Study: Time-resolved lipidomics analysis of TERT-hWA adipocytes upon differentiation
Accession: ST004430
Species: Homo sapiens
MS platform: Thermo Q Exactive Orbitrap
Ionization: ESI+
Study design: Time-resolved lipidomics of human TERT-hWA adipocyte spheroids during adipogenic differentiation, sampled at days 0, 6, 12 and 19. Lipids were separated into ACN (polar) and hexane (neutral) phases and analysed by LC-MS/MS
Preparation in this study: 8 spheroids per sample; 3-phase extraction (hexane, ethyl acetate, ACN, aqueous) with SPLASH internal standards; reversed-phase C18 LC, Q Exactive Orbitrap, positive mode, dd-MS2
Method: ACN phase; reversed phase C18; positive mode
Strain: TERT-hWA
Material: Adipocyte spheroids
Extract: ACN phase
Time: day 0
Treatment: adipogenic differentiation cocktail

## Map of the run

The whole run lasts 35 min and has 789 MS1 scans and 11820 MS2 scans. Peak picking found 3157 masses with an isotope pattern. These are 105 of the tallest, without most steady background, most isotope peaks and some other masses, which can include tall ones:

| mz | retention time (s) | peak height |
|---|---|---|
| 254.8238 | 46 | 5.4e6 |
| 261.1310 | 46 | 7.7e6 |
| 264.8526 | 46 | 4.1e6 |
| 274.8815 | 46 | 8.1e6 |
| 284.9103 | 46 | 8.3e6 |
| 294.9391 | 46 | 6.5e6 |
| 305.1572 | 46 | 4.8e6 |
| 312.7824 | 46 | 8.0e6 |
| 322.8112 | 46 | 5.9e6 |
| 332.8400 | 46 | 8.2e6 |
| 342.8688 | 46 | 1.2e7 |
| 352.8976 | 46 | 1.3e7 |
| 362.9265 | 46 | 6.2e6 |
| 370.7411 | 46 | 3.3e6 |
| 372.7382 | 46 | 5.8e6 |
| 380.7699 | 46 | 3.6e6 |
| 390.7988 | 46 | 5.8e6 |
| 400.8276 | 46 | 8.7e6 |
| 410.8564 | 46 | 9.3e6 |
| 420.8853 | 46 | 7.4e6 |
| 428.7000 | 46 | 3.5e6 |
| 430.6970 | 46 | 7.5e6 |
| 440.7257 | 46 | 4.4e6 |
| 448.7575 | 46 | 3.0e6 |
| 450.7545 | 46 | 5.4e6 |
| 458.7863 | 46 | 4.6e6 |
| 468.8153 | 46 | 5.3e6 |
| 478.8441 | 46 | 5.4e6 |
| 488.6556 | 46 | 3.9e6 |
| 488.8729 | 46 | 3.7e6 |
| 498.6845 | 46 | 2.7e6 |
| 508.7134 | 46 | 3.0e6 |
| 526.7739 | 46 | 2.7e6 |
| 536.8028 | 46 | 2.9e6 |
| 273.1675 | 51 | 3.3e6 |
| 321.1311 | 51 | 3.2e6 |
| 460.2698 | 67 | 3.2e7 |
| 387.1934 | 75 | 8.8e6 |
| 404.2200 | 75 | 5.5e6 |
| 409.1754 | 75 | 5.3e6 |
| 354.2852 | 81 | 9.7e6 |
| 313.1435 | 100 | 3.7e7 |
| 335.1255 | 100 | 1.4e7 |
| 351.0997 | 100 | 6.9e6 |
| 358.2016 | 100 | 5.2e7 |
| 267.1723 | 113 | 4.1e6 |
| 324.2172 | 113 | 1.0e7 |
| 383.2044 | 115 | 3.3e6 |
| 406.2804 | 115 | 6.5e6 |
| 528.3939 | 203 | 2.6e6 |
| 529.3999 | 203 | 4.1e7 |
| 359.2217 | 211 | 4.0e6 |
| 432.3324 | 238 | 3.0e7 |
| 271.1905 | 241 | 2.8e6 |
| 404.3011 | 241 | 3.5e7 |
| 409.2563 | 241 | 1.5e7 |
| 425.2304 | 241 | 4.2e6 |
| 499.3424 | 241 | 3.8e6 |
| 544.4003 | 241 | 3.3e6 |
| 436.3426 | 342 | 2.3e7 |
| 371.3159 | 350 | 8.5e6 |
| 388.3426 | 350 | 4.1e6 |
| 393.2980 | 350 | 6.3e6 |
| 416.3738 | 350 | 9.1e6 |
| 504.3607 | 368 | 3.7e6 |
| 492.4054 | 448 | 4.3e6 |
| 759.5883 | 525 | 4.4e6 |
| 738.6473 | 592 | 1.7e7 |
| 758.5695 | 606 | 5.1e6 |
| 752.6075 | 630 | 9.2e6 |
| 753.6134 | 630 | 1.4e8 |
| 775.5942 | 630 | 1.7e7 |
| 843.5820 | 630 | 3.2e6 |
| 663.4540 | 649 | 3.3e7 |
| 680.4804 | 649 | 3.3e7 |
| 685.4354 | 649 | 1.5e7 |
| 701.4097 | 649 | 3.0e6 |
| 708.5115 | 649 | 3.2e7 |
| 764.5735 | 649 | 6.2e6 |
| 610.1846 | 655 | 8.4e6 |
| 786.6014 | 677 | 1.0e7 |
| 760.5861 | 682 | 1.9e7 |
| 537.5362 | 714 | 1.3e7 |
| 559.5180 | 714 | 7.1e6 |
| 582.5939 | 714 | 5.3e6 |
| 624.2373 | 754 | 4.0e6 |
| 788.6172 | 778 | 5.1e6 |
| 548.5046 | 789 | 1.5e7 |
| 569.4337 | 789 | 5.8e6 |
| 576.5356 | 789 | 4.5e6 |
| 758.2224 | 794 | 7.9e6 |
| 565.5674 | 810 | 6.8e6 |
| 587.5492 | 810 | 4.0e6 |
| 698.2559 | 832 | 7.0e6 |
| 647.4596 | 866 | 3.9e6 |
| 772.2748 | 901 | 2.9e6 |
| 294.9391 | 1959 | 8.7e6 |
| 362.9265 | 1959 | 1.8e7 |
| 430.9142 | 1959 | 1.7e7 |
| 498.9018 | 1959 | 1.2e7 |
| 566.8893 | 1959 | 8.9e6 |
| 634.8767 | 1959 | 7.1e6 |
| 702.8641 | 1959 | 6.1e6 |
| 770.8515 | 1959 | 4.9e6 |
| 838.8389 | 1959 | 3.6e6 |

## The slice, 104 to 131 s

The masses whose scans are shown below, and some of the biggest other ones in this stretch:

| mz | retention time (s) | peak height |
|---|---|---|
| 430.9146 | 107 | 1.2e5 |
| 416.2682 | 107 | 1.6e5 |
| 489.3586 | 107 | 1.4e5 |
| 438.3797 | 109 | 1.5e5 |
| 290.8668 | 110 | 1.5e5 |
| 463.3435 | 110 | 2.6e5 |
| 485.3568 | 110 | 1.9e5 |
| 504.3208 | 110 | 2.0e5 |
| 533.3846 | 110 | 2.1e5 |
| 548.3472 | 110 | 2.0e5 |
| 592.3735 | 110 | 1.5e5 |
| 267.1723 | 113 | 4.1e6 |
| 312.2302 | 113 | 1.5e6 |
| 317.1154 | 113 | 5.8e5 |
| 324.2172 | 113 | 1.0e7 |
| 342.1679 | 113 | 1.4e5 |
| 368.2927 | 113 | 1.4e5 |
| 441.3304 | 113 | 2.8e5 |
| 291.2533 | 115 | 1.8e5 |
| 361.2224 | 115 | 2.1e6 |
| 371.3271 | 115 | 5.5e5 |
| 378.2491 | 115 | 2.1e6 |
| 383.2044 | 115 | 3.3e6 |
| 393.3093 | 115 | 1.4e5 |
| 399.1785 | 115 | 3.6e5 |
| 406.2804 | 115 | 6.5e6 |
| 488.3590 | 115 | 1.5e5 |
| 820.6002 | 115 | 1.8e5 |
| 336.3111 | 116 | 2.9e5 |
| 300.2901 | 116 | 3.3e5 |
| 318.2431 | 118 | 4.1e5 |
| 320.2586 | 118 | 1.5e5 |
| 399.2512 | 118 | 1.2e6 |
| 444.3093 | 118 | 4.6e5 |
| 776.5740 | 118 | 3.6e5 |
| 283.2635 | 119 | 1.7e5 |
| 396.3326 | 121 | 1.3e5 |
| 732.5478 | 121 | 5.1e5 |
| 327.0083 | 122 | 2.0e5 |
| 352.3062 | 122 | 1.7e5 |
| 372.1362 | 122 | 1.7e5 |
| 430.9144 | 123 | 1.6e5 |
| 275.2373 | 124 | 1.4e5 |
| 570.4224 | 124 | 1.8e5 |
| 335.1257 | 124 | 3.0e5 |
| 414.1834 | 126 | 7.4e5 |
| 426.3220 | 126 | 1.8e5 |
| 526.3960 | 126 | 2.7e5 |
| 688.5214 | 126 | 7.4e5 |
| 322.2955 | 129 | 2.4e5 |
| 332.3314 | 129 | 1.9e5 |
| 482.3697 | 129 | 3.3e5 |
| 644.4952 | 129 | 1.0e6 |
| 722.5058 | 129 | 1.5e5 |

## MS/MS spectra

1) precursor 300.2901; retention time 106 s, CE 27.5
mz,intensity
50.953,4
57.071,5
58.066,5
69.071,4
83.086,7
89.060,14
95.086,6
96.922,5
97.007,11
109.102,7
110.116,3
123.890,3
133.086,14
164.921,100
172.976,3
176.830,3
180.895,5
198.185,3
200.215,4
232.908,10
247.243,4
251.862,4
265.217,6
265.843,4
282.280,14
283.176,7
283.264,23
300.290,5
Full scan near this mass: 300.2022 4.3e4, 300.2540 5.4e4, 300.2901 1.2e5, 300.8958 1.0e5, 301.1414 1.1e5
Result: Tentative composition C18H38NO2+. Much of the strong signal is not assigned to this ion. The spectrum may be mixed.

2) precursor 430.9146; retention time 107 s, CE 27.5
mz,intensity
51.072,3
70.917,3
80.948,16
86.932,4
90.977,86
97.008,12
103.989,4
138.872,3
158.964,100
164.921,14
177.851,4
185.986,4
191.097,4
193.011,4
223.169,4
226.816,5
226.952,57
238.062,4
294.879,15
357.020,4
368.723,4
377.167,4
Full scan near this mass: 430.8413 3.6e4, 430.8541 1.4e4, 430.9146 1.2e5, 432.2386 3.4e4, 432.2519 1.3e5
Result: Reads as salt cluster ion.

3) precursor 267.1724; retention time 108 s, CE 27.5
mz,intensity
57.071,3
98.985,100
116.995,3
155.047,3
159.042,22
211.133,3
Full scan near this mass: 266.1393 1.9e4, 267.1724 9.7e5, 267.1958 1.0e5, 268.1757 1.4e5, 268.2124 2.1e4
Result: Peaks explained: 155.047 C4H12O4P+, 98.985 H4O4P+. Putatively Tributyl phosphate (C12H27O4P, [M+H]+): CCCCOP(=O)(OCCCC)OCCCC. (Organic acids and derivatives > Organic phosphoric acids and derivatives)

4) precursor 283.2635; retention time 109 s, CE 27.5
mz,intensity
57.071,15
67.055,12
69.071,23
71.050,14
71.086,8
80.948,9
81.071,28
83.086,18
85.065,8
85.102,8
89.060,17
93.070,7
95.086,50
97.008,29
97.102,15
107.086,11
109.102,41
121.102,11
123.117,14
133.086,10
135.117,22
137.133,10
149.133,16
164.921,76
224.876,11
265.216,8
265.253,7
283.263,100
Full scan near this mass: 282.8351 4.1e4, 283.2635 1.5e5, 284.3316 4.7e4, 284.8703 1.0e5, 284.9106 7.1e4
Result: Likely formula C18H34O2 ([M+H]+, ion C18H35O2+).

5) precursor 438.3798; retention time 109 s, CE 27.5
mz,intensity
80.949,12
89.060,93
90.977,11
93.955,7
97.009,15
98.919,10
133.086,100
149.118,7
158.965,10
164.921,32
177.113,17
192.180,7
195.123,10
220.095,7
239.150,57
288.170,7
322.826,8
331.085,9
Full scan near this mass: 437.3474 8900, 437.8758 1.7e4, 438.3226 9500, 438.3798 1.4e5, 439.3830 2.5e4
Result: Likely formula C23H48O6 ([M+NH4]+, ion C23H52NO6+). Class: Organooxygen compounds.
Candidates for C23H48O6 [M+NH4]+, with the chance of each: 2-[2-[2-[2-(2-tridecoxyethoxy)ethoxy]ethoxy]ethoxy]ethanol, CCCCCCCCCCCCCOCCOCCOCCOCCOCCO: 0.15; CCCCCCCCCCCC(C)OCCOCCOCCOCCOCCO (in silico): 0.08; other: 0.77

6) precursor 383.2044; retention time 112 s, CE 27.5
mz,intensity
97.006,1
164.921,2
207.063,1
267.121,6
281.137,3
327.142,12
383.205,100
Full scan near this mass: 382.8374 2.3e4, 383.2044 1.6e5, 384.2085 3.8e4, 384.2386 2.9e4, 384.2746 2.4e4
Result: Tributyl citrate, CCCCOC(=O)CC(O)(CC(=O)OCCCC)C(=O)OCCCC or a close isomer (C18H32O7, [M+Na]+). Class: Carboxylic acids and derivatives.
Candidates for C18H32O7 [M+Na]+, with the chance of each: Tributyl citrate, CCCCOC(=O)CC(O)(CC(=O)OCCCC)C(=O)OCCCC: 0.43; tris(2-methylpropyl) 2-hydroxypropane-1,2,3-tricarboxylate, CC(C)COC(=O)CC(O)(CC(=O)OCC(C)C)C(=O)OCC(C)C: 0.06; other: 0.51

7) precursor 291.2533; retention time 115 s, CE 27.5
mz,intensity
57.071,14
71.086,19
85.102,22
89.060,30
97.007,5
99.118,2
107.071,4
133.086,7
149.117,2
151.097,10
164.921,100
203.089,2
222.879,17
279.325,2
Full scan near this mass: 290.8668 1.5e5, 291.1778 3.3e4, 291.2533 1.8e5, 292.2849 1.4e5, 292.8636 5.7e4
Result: Fragment formulas: 151.097 C6H15O4+, 85.102 C6H13+, 71.086 C5H11+, 57.071 C4H9+. Composition C16H35O4+; not identified further. Much of the strong signal is not assigned to this ion. The spectrum may be mixed.

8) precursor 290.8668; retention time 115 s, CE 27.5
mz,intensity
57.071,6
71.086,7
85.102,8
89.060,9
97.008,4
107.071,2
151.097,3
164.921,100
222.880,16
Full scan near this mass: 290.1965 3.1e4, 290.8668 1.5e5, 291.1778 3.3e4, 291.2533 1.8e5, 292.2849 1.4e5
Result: Reads as inorganic or metal-containing ion. The spectrum may be mixed.

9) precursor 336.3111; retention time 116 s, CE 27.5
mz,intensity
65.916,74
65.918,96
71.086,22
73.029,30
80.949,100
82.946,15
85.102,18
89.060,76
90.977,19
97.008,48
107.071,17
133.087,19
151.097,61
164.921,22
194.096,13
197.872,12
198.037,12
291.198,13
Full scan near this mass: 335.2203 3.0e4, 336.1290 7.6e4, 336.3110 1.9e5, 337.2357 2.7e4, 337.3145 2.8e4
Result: Fragments: 151.097 C6H15O4+, 85.102 C6H13+, 73.029 C3H5O2+, 71.086 C5H11+. Composition C18H42NO4+; not identified further.

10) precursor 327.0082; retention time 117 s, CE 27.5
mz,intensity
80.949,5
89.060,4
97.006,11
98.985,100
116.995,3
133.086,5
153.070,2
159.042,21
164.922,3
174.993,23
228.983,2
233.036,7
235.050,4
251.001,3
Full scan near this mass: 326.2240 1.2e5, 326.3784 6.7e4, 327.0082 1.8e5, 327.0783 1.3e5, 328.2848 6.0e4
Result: Tentative composition C9H19Cl3O4P+.

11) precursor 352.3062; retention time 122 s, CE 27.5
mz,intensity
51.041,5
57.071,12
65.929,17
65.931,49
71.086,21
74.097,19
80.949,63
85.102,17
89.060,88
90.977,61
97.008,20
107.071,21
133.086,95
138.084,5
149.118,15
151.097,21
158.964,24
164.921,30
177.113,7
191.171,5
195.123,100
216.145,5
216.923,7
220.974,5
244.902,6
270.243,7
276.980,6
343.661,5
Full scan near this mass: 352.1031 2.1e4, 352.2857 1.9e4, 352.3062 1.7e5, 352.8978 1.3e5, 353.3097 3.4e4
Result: Likely formula C18H38O5 ([M+NH4]+, ion C18H42NO5+). Class: Organooxygen compounds.
Candidates for C18H38O5 [M+NH4]+, with the chance of each: 2-[2-[2-(2-decoxyethoxy)ethoxy]ethoxy]ethanol, CCCCCCCCCCOCCOCCOCCOCCO: 0.15; 2-[2-[2-(2-decan-2-yloxyethoxy)ethoxy]ethoxy]ethanol, CCCCCCCCC(C)OCCOCCOCCOCCO: 0.11; other: 0.74

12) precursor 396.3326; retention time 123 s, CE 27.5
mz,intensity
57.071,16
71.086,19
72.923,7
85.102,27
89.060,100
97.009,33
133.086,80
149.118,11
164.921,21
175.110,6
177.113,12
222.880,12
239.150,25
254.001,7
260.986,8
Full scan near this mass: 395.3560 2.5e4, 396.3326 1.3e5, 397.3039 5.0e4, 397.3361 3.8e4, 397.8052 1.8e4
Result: Likely formula C20H42O6 ([M+NH4]+, ion C20H46NO6+). Class: Organooxygen compounds.
Candidates for C20H42O6 [M+NH4]+, with the chance of each: 2-[2-[2-[2-(2-decoxyethoxy)ethoxy]ethoxy]ethoxy]ethanol, CCCCCCCCCCOCCOCCOCCOCCOCCO: 0.14; CCCCCCCCC(C)OCCOCCOCCOCCOCCO: 0.13; CCCCCCC(C)CCOCCOCCOCCOCCOCCO: 0.04; CCCCCCCC(CC)OCCOCCOCCOCCOCCO: 0.03; other: 0.66

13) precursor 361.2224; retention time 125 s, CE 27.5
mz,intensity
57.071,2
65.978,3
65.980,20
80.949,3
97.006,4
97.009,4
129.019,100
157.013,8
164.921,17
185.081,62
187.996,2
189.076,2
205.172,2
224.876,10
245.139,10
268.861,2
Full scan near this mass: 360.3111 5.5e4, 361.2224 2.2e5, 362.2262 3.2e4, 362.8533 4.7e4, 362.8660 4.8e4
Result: This mass peaks at the same time as that of scan 6, and together they fit one molecule, C18H32O7, as [M+Na]+ there and [M+H]+ here. [M+H]+ of C18H32O7, probably Tributyl citrate, CCCCOC(=O)CC(O)(CC(=O)OCCCC)C(=O)OCCCC. Class: Carboxylic acids and derivatives.
Candidates for C18H32O7 [M+H]+, with the chance of each: Tributyl citrate, CCCCOC(=O)CC(O)(CC(=O)OCCCC)C(=O)OCCCC: 0.80; tris(2-methylpropyl) 2-hydroxypropane-1,2,3-tricarboxylate, CC(C)COC(=O)CC(O)(CC(=O)OCC(C)C)C(=O)OCC(C)C: 0.05; other: 0.15

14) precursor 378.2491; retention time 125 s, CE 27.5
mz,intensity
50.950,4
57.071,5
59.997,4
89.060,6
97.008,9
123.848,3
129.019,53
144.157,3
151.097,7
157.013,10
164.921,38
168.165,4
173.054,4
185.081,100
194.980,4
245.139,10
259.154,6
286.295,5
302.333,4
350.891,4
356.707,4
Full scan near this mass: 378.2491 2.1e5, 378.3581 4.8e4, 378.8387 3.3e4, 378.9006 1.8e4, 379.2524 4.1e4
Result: This mass peaks at the same time as that of scan 6, and the two masses fit one molecule, C18H32O7, as [M+Na]+ there and [M+NH4]+ here. Fragment formulas: 245.139 C12H21O5+, 185.081 C9H13O4+, 157.013 C6H5O5+, 151.097 C6H15O4+, 129.019 C5H5O4+, 89.060 C4H9O2+. [M+NH4]+ of C18H32O7, probably Tributyl citrate, CCCCOC(=O)CC(O)(CC(=O)OCCCC)C(=O)OCCCC. Class: Carboxylic acids and derivatives.
Candidates for C18H32O7 [M+NH4]+, with the chance of each: Tributyl citrate, CCCCOC(=O)CC(O)(CC(=O)OCCCC)C(=O)OCCCC: 0.70; tris(2-methylpropyl) 2-hydroxypropane-1,2,3-tricarboxylate, CC(C)COC(=O)CC(O)(CC(=O)OCC(C)C)C(=O)OCC(C)C: 0.05; dibutyl 2-(1-butylperoxyethenyl)-2-hydroxybutanedioate, C=C(OOCCCC)C(O)(CC(=O)OCCCC)C(=O)OCCCC: 0.03; other: 0.22

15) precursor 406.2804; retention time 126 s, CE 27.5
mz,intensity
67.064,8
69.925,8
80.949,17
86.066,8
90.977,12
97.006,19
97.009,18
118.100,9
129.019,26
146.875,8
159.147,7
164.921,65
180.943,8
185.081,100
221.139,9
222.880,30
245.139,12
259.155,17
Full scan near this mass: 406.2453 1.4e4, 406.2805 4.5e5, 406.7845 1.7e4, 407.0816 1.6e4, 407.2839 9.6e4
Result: Fragments: 259.155 C13H23O5+, 245.139 C12H21O5+, 221.139 C10H21O5+, 185.081 C9H13O4+, 129.019 C5H5O4+. Tentative composition C20H40NO7+. Much of the strong signal is not assigned to this ion.

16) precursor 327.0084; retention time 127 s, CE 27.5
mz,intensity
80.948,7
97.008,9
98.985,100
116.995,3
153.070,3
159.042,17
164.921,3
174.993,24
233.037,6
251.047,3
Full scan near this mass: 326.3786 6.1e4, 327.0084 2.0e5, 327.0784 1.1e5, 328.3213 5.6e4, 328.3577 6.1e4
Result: Tentative composition C9H19Cl3O4P+. The spectrum may be mixed.

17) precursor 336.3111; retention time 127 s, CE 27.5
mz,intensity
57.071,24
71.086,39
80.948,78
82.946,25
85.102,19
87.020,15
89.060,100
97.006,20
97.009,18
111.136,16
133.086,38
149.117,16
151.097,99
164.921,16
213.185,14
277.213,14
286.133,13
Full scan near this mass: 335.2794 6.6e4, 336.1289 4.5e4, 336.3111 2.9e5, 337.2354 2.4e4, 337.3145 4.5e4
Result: Assigned product ions: 151.097 C6H15O4+, 149.117 C7H17O3+, 85.102 C6H13+, 71.086 C5H11+, 57.071 C4H9+. Likely Triethylene Glycol Monododecyl Ether, CCCCCCCCCCCCOCCOCCOCCO or a close isomer (C18H38O4, [M+NH4]+). Class: Organooxygen compounds.

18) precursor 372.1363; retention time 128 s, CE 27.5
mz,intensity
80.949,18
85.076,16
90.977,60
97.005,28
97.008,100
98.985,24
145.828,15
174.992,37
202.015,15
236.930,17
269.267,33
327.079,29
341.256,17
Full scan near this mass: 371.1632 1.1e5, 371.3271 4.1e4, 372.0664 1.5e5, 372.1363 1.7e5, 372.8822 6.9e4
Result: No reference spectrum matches. No confident formula. Fragments with one fitting formula: 85.076 C4H9N2+. The spectrum may be mixed.

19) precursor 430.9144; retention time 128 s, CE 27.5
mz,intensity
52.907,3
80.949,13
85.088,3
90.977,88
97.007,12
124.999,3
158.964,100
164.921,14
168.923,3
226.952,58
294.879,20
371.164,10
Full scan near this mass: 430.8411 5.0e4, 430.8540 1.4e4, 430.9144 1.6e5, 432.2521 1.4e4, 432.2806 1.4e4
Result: Reads as salt cluster ion.

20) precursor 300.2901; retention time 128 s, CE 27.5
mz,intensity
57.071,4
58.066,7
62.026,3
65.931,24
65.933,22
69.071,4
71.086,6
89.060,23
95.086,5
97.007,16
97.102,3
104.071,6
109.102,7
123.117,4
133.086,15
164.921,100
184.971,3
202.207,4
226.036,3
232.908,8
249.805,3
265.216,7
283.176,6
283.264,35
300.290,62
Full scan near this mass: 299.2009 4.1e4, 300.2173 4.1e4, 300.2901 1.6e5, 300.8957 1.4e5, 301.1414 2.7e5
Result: Tentative composition C18H38NO2+. Much of the strong signal is not assigned to this ion. The spectrum may be mixed.

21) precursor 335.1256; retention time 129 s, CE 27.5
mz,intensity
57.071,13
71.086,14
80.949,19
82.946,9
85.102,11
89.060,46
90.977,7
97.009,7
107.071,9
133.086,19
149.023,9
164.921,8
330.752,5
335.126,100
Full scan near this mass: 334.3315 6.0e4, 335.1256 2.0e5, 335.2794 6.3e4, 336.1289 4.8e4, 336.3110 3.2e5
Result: Likely Benzyl butyl phthalate, CCCCOC(=O)c1ccccc1C(=O)OCc1ccccc1 or a close isomer (C19H20O4, [M+Na]+). Class: Benzene and substituted derivatives. This ion alone may not settle the call.

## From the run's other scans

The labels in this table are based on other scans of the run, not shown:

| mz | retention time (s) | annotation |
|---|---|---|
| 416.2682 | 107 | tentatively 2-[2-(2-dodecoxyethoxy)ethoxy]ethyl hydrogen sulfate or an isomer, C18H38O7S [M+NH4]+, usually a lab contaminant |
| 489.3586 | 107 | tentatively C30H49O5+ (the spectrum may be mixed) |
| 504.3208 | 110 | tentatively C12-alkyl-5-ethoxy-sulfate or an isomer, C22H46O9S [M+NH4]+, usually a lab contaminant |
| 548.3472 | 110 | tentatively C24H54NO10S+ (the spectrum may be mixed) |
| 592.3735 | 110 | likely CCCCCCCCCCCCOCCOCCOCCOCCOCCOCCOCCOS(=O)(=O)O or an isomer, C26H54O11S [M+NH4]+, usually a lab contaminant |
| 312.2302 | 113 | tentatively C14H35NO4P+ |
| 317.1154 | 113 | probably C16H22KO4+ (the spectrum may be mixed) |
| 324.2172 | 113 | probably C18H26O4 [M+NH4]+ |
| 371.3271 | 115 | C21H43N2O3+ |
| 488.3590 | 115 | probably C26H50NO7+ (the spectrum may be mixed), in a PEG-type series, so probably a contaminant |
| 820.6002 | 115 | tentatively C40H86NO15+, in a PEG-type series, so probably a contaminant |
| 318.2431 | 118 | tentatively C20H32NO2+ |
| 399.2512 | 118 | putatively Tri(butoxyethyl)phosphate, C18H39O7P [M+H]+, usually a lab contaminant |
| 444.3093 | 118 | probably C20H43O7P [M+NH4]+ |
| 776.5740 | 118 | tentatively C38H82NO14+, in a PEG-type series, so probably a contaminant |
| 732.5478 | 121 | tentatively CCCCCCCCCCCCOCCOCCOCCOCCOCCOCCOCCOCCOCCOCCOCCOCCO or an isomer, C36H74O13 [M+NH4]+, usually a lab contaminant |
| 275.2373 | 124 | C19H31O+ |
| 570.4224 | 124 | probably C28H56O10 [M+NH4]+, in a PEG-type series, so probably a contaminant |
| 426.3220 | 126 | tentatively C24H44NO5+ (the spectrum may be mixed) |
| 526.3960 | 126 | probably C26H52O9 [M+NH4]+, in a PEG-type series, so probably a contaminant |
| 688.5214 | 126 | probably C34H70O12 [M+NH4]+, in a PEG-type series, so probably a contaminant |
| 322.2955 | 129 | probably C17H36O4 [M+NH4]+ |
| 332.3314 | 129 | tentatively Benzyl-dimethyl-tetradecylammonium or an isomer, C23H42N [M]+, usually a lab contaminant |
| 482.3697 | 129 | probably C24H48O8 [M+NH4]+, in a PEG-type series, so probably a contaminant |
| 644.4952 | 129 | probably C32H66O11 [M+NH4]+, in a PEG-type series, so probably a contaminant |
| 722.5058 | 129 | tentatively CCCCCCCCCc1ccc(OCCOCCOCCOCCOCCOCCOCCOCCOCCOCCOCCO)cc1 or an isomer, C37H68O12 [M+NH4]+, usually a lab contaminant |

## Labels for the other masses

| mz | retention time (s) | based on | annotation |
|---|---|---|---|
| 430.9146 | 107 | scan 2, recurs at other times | probably a salt cluster ion (perhaps background, or a peak's tail) |
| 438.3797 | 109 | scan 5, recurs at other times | probably C23H48O6 [M+NH4]+ (perhaps background, or a peak's tail) |
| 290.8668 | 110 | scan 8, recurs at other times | probably an inorganic or metal-containing ion (perhaps background, or a peak's tail) |
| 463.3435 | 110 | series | probably a PEG-type polymer or detergent, in a series 44.026 Da apart in neutral mass |
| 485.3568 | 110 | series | probably a PEG-type polymer or detergent, in a series 44.026 Da apart in neutral mass |
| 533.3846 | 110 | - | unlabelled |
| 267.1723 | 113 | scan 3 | putatively Tributyl phosphate, C12H27O4P [M+H]+, usually a lab contaminant |
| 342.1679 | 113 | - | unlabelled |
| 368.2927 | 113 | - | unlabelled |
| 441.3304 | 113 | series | probably a PEG-type polymer or detergent, in a series 44.026 Da apart in neutral mass |
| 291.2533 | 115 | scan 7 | probably C16H35O4+ (the spectrum may be mixed) |
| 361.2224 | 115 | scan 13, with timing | probably [M+H]+ of the molecule that gives 383.2044 (Tributyl citrate or an isomer), usually a lab contaminant |
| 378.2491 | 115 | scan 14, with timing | probably [M+NH4]+ of the molecule that gives 383.2044 (Tributyl citrate or an isomer), usually a lab contaminant |
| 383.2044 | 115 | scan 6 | Tributyl citrate or an isomer, C18H32O7 [M+Na]+, usually a lab contaminant |
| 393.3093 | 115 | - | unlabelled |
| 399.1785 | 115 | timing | probably [M+K]+ of the molecule that gives 383.2044 (Tributyl citrate or an isomer), usually a lab contaminant |
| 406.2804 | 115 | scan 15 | tentatively C20H40NO7+ (the spectrum may be mixed) |
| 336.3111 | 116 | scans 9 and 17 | likely Triethylene Glycol Monododecyl Ether or an isomer, C18H38O4 [M+NH4]+, usually a lab contaminant |
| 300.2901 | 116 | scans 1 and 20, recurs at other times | tentatively C18H38NO2+ (the spectrum may be mixed) (perhaps background, or a peak's tail) |
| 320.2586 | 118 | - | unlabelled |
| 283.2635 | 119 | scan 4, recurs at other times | probably C18H34O2 [M+H]+ (perhaps background, or a peak's tail) |
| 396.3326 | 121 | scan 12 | probably C20H42O6 [M+NH4]+ |
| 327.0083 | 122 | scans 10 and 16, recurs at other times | tentatively C9H19Cl3O4P+ (perhaps background, or a peak's tail) |
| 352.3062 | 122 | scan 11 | probably C18H38O5 [M+NH4]+ |
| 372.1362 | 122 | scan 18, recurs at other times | unlabelled (perhaps background, or a peak's tail) |
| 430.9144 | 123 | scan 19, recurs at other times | probably a salt cluster ion (perhaps background, or a peak's tail) |
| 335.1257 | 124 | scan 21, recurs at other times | likely Benzyl butyl phthalate or an isomer, C19H20O4 [M+Na]+, usually a lab contaminant (perhaps background, or a peak's tail) |
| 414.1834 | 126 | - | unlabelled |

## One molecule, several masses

- At 115 s, 4 masses probably come from one molecule, Tributyl citrate or an isomer (C18H32O7), usually a lab contaminant: 383.2044 [M+Na]+, 361.2224 [M+H]+, 378.2491 [M+NH4]+ and 399.1785 [M+K]+.